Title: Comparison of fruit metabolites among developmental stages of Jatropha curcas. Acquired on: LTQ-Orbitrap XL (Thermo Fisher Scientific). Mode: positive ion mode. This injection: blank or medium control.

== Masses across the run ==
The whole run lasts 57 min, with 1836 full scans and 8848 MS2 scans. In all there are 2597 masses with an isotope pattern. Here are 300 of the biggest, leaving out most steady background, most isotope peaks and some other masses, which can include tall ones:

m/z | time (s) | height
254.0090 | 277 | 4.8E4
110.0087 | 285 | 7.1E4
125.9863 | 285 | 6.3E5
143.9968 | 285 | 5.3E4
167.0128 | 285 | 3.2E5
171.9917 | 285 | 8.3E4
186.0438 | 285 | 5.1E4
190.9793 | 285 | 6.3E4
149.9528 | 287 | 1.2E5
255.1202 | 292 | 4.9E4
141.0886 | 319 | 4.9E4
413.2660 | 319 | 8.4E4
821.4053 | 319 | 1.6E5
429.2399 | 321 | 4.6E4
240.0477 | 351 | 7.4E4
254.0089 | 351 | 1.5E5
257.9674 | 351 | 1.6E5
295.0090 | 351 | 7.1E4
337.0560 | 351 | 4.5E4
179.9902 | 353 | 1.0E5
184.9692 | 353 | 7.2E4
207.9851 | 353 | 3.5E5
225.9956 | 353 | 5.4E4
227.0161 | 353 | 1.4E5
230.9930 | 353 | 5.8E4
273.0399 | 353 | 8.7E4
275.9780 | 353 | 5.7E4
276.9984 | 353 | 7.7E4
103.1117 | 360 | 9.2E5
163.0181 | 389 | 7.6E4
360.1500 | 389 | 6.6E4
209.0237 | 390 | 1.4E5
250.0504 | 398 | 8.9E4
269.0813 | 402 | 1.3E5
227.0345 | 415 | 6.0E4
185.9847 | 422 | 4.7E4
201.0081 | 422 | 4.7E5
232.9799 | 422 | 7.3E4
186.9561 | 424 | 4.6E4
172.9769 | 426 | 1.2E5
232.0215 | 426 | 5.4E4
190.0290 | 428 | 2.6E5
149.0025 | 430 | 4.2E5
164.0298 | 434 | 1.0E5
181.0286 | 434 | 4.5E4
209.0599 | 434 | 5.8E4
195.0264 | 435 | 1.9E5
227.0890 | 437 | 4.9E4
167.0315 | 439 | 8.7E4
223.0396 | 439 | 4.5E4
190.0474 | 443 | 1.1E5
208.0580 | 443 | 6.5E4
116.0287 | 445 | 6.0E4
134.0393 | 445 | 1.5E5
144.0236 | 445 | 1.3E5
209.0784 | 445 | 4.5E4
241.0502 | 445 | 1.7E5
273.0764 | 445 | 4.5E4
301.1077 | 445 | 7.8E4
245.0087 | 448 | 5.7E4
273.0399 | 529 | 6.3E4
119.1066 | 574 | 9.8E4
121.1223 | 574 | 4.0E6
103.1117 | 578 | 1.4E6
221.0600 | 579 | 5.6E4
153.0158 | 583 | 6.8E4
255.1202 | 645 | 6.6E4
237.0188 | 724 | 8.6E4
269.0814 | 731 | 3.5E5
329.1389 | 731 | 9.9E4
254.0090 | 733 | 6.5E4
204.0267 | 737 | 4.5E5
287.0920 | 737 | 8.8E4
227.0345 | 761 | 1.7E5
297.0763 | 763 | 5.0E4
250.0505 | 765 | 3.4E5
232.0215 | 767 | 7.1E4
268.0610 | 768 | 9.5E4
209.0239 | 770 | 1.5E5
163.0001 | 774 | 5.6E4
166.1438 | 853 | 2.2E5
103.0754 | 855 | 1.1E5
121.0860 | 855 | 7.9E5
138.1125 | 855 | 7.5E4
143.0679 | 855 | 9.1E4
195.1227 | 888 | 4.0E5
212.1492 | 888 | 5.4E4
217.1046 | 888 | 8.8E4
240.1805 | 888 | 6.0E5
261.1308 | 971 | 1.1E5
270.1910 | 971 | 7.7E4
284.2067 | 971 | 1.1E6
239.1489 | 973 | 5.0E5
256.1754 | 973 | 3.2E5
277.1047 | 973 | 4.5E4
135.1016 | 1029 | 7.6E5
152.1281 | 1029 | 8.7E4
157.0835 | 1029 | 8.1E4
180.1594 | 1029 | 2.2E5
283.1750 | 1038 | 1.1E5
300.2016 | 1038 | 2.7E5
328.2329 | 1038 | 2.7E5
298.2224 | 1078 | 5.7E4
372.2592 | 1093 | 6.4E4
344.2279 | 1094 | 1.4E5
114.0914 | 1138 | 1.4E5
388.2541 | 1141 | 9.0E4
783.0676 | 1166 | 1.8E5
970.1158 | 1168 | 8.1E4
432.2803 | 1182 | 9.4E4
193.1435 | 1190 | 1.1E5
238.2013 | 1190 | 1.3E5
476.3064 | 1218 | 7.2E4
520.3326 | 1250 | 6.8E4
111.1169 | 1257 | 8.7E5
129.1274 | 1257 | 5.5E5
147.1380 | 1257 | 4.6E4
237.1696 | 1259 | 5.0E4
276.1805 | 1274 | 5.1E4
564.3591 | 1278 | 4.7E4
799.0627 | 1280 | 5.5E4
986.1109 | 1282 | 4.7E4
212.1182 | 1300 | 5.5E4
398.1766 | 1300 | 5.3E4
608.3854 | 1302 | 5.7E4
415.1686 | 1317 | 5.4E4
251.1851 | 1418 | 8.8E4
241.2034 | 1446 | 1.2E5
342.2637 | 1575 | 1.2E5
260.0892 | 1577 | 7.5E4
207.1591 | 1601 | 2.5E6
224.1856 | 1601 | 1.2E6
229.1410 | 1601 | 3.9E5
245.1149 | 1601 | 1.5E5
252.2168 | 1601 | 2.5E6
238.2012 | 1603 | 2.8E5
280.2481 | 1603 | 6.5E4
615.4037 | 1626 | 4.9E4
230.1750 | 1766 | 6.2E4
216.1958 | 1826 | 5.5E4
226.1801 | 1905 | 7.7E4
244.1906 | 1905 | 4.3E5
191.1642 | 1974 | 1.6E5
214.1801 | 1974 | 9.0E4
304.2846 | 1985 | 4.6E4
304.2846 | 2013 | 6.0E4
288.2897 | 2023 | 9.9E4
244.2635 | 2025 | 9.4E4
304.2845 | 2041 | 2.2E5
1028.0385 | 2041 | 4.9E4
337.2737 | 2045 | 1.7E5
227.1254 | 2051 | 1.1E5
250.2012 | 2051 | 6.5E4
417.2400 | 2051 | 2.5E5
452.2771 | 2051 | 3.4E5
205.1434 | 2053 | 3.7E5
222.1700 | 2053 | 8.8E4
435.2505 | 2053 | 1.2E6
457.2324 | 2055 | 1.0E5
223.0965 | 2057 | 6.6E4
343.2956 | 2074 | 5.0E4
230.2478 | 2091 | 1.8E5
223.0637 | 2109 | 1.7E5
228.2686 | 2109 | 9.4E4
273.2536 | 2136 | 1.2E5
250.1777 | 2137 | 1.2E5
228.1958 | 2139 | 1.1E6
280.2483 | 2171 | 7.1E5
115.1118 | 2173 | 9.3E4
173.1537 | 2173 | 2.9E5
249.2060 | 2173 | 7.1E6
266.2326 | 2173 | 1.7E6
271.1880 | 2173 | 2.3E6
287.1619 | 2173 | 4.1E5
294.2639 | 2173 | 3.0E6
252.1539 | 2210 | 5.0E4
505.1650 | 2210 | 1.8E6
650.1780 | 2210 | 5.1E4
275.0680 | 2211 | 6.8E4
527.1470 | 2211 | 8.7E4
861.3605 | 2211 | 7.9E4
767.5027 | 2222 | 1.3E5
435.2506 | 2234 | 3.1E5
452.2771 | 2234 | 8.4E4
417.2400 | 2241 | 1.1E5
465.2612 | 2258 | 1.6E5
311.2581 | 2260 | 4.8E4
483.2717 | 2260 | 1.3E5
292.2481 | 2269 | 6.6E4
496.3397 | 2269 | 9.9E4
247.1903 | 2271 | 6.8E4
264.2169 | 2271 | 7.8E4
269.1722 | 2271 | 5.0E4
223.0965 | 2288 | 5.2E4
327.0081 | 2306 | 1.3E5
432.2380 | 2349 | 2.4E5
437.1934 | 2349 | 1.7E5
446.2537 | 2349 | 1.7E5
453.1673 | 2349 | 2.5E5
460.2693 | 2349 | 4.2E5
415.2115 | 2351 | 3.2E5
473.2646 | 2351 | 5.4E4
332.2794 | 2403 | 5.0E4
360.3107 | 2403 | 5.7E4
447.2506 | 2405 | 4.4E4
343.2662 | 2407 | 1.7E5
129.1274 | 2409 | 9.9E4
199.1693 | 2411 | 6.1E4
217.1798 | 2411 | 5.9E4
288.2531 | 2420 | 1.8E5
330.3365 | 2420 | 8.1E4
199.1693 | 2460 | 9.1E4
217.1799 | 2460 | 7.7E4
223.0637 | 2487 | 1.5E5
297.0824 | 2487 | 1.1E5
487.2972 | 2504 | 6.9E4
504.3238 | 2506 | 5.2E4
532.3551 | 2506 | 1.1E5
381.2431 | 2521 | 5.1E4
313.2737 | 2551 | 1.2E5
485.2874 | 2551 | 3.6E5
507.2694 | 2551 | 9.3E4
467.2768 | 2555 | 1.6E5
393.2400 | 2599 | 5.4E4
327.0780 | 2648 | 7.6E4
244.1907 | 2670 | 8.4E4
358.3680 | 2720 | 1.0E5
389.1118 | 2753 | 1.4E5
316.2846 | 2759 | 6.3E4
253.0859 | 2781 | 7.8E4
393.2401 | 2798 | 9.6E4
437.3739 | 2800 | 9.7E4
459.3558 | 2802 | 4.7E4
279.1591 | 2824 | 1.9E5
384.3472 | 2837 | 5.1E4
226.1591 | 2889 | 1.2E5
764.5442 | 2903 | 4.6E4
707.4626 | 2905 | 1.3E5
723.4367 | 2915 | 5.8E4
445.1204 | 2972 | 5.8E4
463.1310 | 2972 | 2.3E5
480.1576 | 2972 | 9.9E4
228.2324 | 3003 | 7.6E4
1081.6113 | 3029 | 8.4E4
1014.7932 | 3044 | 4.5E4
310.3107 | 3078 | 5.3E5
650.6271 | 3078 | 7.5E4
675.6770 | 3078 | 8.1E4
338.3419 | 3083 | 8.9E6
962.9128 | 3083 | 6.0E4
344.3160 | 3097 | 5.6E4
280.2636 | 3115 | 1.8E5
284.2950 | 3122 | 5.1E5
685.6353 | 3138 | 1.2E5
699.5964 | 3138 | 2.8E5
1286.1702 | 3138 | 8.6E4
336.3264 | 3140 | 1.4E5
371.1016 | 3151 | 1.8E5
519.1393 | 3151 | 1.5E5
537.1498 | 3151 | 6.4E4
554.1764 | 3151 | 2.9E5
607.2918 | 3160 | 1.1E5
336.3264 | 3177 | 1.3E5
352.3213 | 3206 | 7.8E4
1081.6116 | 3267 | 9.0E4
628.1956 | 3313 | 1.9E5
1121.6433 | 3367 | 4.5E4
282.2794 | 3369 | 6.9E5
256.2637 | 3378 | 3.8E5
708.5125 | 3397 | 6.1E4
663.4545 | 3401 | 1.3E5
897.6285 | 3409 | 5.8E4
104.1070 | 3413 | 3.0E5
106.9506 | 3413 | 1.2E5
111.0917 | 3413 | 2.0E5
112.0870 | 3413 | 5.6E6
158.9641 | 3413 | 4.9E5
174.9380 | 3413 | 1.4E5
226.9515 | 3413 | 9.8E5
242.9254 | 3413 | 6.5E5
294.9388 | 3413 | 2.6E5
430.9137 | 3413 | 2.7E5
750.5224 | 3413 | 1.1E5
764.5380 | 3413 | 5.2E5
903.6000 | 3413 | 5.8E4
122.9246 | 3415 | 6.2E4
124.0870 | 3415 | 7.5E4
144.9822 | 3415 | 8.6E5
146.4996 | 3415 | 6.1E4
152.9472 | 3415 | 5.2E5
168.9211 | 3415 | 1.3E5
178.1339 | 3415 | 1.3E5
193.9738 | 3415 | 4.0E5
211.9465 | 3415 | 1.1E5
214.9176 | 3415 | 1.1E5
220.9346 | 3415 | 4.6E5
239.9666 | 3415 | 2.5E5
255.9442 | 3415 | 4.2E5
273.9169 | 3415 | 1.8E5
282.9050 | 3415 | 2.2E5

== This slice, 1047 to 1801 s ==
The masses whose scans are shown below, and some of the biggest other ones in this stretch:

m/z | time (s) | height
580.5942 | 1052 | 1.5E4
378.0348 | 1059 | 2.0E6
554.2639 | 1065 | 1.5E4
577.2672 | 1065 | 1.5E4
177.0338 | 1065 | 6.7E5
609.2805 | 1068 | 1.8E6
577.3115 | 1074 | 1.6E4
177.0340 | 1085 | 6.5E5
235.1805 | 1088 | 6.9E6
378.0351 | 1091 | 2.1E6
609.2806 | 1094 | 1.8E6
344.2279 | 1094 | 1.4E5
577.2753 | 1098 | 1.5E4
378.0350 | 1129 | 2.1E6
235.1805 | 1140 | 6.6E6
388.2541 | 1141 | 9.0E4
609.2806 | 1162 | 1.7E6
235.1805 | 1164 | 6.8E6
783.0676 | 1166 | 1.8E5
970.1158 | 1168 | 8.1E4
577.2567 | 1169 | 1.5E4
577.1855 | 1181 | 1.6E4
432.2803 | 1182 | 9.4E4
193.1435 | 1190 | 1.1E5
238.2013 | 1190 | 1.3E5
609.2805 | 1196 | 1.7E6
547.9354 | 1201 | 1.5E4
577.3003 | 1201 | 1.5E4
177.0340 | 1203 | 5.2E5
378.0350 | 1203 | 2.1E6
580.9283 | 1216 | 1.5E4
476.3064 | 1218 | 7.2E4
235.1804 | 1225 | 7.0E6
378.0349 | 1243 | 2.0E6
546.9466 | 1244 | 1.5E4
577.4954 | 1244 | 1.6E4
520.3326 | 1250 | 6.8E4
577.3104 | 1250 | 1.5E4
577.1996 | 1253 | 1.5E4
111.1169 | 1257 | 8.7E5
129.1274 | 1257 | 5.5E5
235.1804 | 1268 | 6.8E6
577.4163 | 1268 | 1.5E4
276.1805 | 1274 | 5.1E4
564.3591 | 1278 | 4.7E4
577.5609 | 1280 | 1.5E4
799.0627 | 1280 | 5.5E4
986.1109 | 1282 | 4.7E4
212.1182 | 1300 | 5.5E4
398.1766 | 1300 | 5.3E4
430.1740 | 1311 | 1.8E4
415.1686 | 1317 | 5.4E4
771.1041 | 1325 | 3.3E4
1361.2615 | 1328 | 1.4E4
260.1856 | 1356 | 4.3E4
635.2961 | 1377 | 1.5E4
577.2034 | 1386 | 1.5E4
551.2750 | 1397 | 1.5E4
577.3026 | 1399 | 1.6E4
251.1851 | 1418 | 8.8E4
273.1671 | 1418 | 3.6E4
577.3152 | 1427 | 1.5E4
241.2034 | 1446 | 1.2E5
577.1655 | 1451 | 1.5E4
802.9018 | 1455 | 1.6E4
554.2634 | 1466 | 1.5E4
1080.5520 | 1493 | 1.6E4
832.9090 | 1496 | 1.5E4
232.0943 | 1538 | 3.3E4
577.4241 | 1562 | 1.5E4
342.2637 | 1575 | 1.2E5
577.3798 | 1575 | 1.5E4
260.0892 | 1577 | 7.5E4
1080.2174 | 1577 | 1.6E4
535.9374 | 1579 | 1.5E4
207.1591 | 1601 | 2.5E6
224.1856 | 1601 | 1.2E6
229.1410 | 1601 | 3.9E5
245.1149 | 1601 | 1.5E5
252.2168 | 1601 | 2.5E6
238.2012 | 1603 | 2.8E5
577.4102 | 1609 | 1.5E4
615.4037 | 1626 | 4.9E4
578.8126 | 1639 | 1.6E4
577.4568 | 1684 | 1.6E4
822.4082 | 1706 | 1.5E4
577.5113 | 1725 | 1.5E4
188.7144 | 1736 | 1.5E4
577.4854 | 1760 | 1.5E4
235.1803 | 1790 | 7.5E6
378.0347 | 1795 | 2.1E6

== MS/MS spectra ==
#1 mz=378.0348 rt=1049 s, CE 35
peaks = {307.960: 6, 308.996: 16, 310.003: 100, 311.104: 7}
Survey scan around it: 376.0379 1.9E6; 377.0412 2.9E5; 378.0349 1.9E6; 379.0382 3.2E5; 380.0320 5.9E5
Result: Likely inorganic or metal-containing ion. This scan alone may not settle the call. Confidence 0.78.

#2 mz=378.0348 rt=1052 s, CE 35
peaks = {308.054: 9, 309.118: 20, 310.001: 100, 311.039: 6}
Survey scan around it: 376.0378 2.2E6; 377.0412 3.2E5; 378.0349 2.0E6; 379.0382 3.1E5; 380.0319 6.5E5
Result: Likely inorganic or metal-containing ion. This scan alone may not settle the call. Confidence 0.78.

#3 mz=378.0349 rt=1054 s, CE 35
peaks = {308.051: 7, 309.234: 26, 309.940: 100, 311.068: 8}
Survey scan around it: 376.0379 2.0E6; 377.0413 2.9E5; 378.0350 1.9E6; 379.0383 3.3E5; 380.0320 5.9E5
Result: Likely inorganic or metal-containing ion. This scan alone may not settle the call. Confidence 0.78.

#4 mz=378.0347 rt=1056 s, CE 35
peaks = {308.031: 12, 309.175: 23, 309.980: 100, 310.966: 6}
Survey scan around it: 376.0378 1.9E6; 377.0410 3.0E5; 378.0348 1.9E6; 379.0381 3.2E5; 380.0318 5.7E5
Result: Likely inorganic or metal-containing ion. This scan alone may not settle the call. Confidence 0.78.

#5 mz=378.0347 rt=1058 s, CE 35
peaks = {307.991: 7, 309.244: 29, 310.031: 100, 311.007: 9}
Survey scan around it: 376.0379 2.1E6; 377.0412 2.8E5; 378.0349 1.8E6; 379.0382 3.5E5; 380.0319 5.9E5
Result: Likely inorganic or metal-containing ion. This scan alone may not settle the call. Confidence 0.78.

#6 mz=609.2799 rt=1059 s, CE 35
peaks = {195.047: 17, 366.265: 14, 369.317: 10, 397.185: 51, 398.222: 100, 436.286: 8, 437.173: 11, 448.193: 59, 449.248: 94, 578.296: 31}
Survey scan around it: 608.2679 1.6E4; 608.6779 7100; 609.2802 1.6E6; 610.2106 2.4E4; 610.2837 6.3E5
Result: [M+H]+ of C33H40N2O9; best candidate, uncertain: Reserpine, COC(=O)C1C2CC3c4[nH]c5cc(OC)ccc5c4CCN3CC2CC(OC(=O)c2cc(OC)c(OC)c(OC)c2)C1OC. This scan alone may not settle the call. Confidence 0.52.
Peak formulas, by exact mass: 437.173 = C24H25N2O6+; 436.286 = C28H38NO3+; 397.185 = C20H29O8+
Ranked candidates for C33H40N2O9 [M+H]+: Reserpine, COC(=O)C1C2CC3c4[nH]c5cc(OC)ccc5c4CCN3CC2CC(OC(=O)c2cc(OC)c(OC)c(OC)c2)C1OC, p=52%; Methoserpidine, COC(=O)C1C2CC3c4[nH]c5ccc(OC)cc5c4CCN3CC2CC(OC(=O)c2cc(OC)c(OC)c(OC)c2)C1OC, p=5%; none of these, p=43%

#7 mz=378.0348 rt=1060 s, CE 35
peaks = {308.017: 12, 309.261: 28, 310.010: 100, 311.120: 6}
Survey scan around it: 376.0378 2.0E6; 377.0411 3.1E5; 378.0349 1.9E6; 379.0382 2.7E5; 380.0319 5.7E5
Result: Likely inorganic or metal-containing ion. This scan alone may not settle the call. Confidence 0.78.

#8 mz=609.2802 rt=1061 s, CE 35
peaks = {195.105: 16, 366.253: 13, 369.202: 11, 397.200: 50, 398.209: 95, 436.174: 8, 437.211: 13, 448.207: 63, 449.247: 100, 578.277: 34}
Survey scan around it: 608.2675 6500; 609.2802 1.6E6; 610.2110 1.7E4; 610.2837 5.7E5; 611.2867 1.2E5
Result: [M+H]+ of C33H40N2O9; best candidate, uncertain: Reserpine, COC(=O)C1C2CC3c4[nH]c5cc(OC)ccc5c4CCN3CC2CC(OC(=O)c2cc(OC)c(OC)c(OC)c2)C1OC. This scan alone may not settle the call. Confidence 0.52.
Peak formulas, by exact mass: 436.174 = C25H26NO6+; 398.209 = C27H28NO2+; 369.202 = C18H29N2O6+
Ranked candidates for C33H40N2O9 [M+H]+: Reserpine, COC(=O)C1C2CC3c4[nH]c5cc(OC)ccc5c4CCN3CC2CC(OC(=O)c2cc(OC)c(OC)c(OC)c2)C1OC, p=52%; Methoserpidine, COC(=O)C1C2CC3c4[nH]c5ccc(OC)cc5c4CCN3CC2CC(OC(=O)c2cc(OC)c(OC)c(OC)c2)C1OC, p=5%; none of these, p=43%

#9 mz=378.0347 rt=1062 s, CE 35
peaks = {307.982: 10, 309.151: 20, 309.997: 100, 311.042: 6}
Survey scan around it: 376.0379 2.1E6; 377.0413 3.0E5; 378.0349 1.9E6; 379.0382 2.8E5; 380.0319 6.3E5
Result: Likely inorganic or metal-containing ion. This scan alone may not settle the call. Confidence 0.78.

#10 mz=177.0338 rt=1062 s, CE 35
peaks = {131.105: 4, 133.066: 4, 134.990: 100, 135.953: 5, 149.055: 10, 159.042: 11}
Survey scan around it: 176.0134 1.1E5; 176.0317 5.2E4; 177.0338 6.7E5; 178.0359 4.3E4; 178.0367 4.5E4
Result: Likely inorganic or metal-containing ion. This scan alone may not settle the call. Confidence 0.78.

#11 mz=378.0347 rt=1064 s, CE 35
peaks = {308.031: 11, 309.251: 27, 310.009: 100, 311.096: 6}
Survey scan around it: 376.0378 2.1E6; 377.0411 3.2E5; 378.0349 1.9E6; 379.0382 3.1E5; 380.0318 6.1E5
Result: Likely inorganic or metal-containing ion. This scan alone may not settle the call. Confidence 0.78.

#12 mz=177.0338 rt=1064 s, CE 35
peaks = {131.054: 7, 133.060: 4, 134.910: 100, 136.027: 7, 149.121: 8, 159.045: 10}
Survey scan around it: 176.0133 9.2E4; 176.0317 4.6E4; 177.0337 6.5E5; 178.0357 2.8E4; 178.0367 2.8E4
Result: Likely inorganic or metal-containing ion. This scan alone may not settle the call. Confidence 0.78.

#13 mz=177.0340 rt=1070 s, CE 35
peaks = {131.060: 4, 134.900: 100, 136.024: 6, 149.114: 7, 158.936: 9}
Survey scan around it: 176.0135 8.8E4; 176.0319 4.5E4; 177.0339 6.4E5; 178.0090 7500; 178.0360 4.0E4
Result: Likely inorganic or metal-containing ion. This scan alone may not settle the call. Confidence 0.78.

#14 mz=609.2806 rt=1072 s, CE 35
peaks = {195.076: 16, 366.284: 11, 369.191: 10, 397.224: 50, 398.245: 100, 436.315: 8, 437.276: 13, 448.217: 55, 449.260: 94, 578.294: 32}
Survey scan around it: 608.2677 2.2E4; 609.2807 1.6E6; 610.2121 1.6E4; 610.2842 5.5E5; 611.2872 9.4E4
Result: [M+H]+ of C33H40N2O9; best candidate, uncertain: Reserpine, COC(=O)C1C2CC3c4[nH]c5cc(OC)ccc5c4CCN3CC2CC(OC(=O)c2cc(OC)c(OC)c(OC)c2)C1OC. This scan alone may not settle the call. Confidence 0.52.
Peak formulas, by exact mass: 369.191 = C19H29O7+; 195.076 = C9H11N2O3+
Ranked candidates for C33H40N2O9 [M+H]+: Reserpine, COC(=O)C1C2CC3c4[nH]c5cc(OC)ccc5c4CCN3CC2CC(OC(=O)c2cc(OC)c(OC)c(OC)c2)C1OC, p=52%; Methoserpidine, COC(=O)C1C2CC3c4[nH]c5ccc(OC)cc5c4CCN3CC2CC(OC(=O)c2cc(OC)c(OC)c(OC)c2)C1OC, p=5%; none of these, p=43%

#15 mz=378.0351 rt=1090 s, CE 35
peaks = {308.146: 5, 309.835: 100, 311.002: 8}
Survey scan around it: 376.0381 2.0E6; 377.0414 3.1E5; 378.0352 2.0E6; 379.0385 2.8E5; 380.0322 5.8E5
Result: Likely inorganic or metal-containing ion. This scan alone may not settle the call. Confidence 0.78.

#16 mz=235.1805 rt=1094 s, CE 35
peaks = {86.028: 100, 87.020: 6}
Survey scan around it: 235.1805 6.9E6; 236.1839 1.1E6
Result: Tentative composition C14H23N2O+. Some main peaks are unassigned, so the spectrum may be mixed.

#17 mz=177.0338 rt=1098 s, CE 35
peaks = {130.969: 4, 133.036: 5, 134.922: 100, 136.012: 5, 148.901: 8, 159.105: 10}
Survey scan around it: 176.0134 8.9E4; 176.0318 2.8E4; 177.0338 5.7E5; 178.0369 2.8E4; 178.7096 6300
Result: Likely inorganic or metal-containing ion. Confidence 0.80.

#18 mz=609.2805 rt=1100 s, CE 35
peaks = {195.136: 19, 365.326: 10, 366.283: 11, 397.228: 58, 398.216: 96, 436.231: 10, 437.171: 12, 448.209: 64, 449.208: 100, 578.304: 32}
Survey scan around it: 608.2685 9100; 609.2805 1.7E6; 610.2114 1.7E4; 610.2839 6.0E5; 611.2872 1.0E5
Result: Likely Reserpine, COC(=O)C1C2CC3c4[nH]c5cc(OC)ccc5c4CCN3CC2CC(OC(=O)c2cc(OC)c(OC)c(OC)c2)C1OC or a close isomer (C33H40N2O9, [M+H]+). This scan alone may not settle the call. Confidence 0.81.
Peak formulas, by exact mass: 437.171 = C24H25N2O6+; 398.216 = C20H32NO7+; 397.228 = C27H29N2O+; 195.136 = C12H19O2+
Ranked candidates for C33H40N2O9 [M+H]+: Reserpine, COC(=O)C1C2CC3c4[nH]c5cc(OC)ccc5c4CCN3CC2CC(OC(=O)c2cc(OC)c(OC)c(OC)c2)C1OC, p=26%; Methoserpidine, COC(=O)C1C2CC3c4[nH]c5ccc(OC)cc5c4CCN3CC2CC(OC(=O)c2cc(OC)c(OC)c(OC)c2)C1OC, p=12%; COC(=O)C1=C(OC)C(OC(=O)c2cc(OC)c(OC)c(OC)c2)CC2CN3CCC4c5ccc(OC)cc5NC4C3CC12, p=3%; none of these, p=59%

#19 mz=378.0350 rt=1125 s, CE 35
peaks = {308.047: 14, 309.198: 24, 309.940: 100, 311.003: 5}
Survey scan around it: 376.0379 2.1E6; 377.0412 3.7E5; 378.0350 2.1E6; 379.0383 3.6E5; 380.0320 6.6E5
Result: Likely inorganic or metal-containing ion. This scan alone may not settle the call. Confidence 0.78.

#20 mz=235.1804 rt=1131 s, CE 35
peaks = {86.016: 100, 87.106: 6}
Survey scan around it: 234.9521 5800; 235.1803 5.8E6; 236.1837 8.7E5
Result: Tentative composition C14H23N2O+. Confidence 0.66.

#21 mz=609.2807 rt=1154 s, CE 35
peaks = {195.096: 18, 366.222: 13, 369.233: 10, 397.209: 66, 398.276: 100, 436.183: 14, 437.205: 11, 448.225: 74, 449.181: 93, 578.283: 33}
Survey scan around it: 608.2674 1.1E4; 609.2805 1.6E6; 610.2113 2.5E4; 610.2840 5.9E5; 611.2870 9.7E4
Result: Tentative composition C33H41N2O9+. Confidence 0.52.
Peak formulas, by exact mass: 449.181 = C23H29O9+; 448.225 = C31H30NO2+; 437.205 = C25H29N2O5+; 369.233 = C26H29N2+; 366.222 = C27H28N+; 195.096 = C6H15N2O5+

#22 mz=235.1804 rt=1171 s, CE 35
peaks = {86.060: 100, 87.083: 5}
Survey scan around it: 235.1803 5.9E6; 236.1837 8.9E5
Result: Tentative composition C14H23N2O+. Confidence 0.57.
Peak formulas, by exact mass: 86.060 = C4H8NO+

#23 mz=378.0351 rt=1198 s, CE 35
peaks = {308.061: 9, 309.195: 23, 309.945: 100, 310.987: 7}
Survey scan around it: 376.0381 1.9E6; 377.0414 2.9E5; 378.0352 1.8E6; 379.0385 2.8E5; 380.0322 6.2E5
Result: Likely inorganic or metal-containing ion. This scan alone may not settle the call. Confidence 0.78.

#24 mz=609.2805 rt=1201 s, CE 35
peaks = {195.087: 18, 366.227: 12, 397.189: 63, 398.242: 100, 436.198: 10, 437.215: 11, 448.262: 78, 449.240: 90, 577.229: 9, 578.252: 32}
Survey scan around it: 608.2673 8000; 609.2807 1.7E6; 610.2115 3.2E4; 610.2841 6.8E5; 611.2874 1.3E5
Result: [M+H]+ of C33H40N2O9; best candidate, uncertain: Reserpine, COC(=O)C1C2CC3c4[nH]c5cc(OC)ccc5c4CCN3CC2CC(OC(=O)c2cc(OC)c(OC)c(OC)c2)C1OC. This scan alone may not settle the call. Confidence 0.52.
Peak formulas, by exact mass: 448.262 = C32H34NO+; 436.198 = C22H30NO8+; 366.227 = C20H32NO5+; 195.087 = C7H15O6+
Ranked candidates for C33H40N2O9 [M+H]+: Reserpine, COC(=O)C1C2CC3c4[nH]c5cc(OC)ccc5c4CCN3CC2CC(OC(=O)c2cc(OC)c(OC)c(OC)c2)C1OC, p=52%; Methoserpidine, COC(=O)C1C2CC3c4[nH]c5ccc(OC)cc5c4CCN3CC2CC(OC(=O)c2cc(OC)c(OC)c(OC)c2)C1OC, p=11%; none of these, p=37%

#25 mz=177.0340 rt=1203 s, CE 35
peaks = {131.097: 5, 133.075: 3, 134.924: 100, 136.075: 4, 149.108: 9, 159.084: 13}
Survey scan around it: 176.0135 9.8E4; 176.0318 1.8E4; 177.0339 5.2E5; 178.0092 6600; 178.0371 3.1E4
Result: Likely inorganic or metal-containing ion. Confidence 0.80.

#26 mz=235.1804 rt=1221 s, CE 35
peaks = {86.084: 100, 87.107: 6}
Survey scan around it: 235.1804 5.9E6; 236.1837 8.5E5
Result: Tentative composition C14H23N2O+. Confidence 0.63.

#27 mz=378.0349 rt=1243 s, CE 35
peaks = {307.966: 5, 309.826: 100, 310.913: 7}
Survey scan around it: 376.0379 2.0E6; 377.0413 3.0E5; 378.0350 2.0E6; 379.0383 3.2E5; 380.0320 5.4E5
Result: Likely inorganic or metal-containing ion. This scan alone may not settle the call. Confidence 0.78.

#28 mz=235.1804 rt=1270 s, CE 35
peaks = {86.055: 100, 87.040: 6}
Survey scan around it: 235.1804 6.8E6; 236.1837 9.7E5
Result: Tentative composition C14H23N2O+. Some main peaks are unassigned, so the spectrum may be mixed.

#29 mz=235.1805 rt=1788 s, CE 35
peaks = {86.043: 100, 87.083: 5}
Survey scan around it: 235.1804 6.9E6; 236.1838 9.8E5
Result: Tentative composition C14H23N2O+. This scan alone may not settle the call. Some main peaks are unassigned, so the spectrum may be mixed.

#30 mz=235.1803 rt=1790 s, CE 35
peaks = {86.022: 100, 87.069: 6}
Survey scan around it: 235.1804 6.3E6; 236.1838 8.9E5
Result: Tentative composition C14H23N2O+. This scan alone may not settle the call. Some main peaks are unassigned, so the spectrum may be mixed.

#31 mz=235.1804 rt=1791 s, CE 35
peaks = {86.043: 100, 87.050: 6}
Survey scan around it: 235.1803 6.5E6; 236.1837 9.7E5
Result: Tentative composition C14H23N2O+. This scan alone may not settle the call. Some main peaks are unassigned, so the spectrum may be mixed.

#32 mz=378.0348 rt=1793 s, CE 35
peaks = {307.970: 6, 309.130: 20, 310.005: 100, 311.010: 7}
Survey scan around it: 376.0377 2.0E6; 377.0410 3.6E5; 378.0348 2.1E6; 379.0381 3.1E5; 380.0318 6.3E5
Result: Likely inorganic or metal-containing ion. This scan alone may not settle the call. Confidence 0.78.

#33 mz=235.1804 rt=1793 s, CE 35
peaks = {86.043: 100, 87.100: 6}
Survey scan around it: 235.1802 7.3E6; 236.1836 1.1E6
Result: Tentative composition C14H23N2O+. This scan alone may not settle the call. Some main peaks are unassigned, so the spectrum may be mixed.

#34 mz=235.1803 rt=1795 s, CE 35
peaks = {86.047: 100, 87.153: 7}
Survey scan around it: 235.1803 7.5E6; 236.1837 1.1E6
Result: Tentative composition C14H23N2O+. This scan alone may not settle the call. Confidence 0.73.

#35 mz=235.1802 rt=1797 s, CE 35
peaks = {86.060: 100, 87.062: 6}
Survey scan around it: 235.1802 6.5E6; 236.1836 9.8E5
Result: Tentative composition C14H23N2O+. This scan alone may not settle the call. Confidence 0.73.
Peak formulas, by exact mass: 86.060 = C4H8NO+

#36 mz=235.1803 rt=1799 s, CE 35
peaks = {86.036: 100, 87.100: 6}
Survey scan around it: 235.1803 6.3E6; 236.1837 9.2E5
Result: Tentative composition C14H23N2O+. Some main peaks are unassigned, so the spectrum may be mixed.

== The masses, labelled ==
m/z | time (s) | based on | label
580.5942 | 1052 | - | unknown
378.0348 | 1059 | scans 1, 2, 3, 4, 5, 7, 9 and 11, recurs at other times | probably an inorganic or metal-containing ion (perhaps background, or a peak's tail)
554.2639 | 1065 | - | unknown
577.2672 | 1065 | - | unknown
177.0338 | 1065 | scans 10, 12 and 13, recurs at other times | probably an inorganic or metal-containing ion (perhaps background, or a peak's tail)
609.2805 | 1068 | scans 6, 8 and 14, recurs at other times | tentatively Reserpine, C33H40N2O9 [M+H]+, often an added standard (perhaps background, or a peak's tail)
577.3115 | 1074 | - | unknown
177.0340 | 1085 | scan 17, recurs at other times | probably an inorganic or metal-containing ion (perhaps background, or a peak's tail)
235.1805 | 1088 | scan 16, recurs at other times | tentatively C14H23N2O+ (the spectrum may be mixed) (perhaps background, or a peak's tail)
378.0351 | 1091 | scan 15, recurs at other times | probably an inorganic or metal-containing ion (perhaps background, or a peak's tail)
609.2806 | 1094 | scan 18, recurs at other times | likely Reserpine or an isomer, C33H40N2O9 [M+H]+, often an added standard (perhaps background, or a peak's tail)
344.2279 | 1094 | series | likely an ethoxylated polymer, one of a series with steps of C2H4O
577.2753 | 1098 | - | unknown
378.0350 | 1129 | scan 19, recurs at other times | probably an inorganic or metal-containing ion (perhaps background, or a peak's tail)
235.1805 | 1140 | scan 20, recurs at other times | tentatively C14H23N2O+ (perhaps background, or a peak's tail)
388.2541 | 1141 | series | likely an ethoxylated polymer, one of a series with steps of C2H4O
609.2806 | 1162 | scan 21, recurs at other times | tentatively C33H41N2O9+ (perhaps background, or a peak's tail)
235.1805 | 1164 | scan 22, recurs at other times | tentatively C14H23N2O+ (perhaps background, or a peak's tail)
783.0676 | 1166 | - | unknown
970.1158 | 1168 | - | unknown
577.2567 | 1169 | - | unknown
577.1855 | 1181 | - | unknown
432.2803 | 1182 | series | likely an ethoxylated polymer, one of a series with steps of C2H4O
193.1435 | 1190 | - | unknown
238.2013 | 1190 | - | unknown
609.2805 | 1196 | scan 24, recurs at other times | tentatively Reserpine, C33H40N2O9 [M+H]+, often an added standard (perhaps background, or a peak's tail)
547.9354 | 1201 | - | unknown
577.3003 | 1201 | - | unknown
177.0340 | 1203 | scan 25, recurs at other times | probably an inorganic or metal-containing ion (perhaps background, or a peak's tail)
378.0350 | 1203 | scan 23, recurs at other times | probably an inorganic or metal-containing ion (perhaps background, or a peak's tail)
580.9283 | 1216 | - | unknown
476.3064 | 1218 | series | likely an ethoxylated polymer, one of a series with steps of C2H4O
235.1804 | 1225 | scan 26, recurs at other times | tentatively C14H23N2O+ (perhaps background, or a peak's tail)
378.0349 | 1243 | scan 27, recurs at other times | probably an inorganic or metal-containing ion (perhaps background, or a peak's tail)
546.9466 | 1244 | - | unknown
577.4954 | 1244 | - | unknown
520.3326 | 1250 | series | likely an ethoxylated polymer, one of a series with steps of C2H4O
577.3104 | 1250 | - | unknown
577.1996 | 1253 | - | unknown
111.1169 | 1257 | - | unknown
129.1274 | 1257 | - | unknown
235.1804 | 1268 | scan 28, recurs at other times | tentatively C14H23N2O+ (the spectrum may be mixed) (perhaps background, or a peak's tail)
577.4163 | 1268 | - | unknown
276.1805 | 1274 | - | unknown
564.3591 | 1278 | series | likely an ethoxylated polymer, one of a series with steps of C2H4O
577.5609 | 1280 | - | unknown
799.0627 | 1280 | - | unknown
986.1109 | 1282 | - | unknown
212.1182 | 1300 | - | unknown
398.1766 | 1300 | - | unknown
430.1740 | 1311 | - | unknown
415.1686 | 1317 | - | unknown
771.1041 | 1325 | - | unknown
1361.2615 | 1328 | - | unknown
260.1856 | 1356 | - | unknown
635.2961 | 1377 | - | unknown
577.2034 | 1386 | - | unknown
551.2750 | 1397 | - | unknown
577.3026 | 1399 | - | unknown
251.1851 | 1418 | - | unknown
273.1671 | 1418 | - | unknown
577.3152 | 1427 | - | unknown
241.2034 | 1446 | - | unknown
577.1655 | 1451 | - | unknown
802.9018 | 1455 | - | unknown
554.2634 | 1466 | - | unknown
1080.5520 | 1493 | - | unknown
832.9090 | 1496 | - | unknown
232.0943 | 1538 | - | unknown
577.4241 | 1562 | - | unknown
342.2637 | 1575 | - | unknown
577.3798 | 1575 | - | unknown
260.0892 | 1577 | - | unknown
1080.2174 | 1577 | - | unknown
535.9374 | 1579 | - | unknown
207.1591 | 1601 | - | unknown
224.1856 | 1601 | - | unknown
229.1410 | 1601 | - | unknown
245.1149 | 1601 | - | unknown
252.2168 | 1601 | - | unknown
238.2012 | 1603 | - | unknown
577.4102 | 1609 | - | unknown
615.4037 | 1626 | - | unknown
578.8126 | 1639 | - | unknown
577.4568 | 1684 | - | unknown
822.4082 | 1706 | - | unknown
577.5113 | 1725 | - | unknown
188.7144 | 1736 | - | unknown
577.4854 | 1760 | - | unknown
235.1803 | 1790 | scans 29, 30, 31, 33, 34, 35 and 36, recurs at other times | tentatively C14H23N2O+ (the spectrum may be mixed) (perhaps background, or a peak's tail)
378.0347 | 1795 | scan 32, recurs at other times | probably an inorganic or metal-containing ion (perhaps background, or a peak's tail)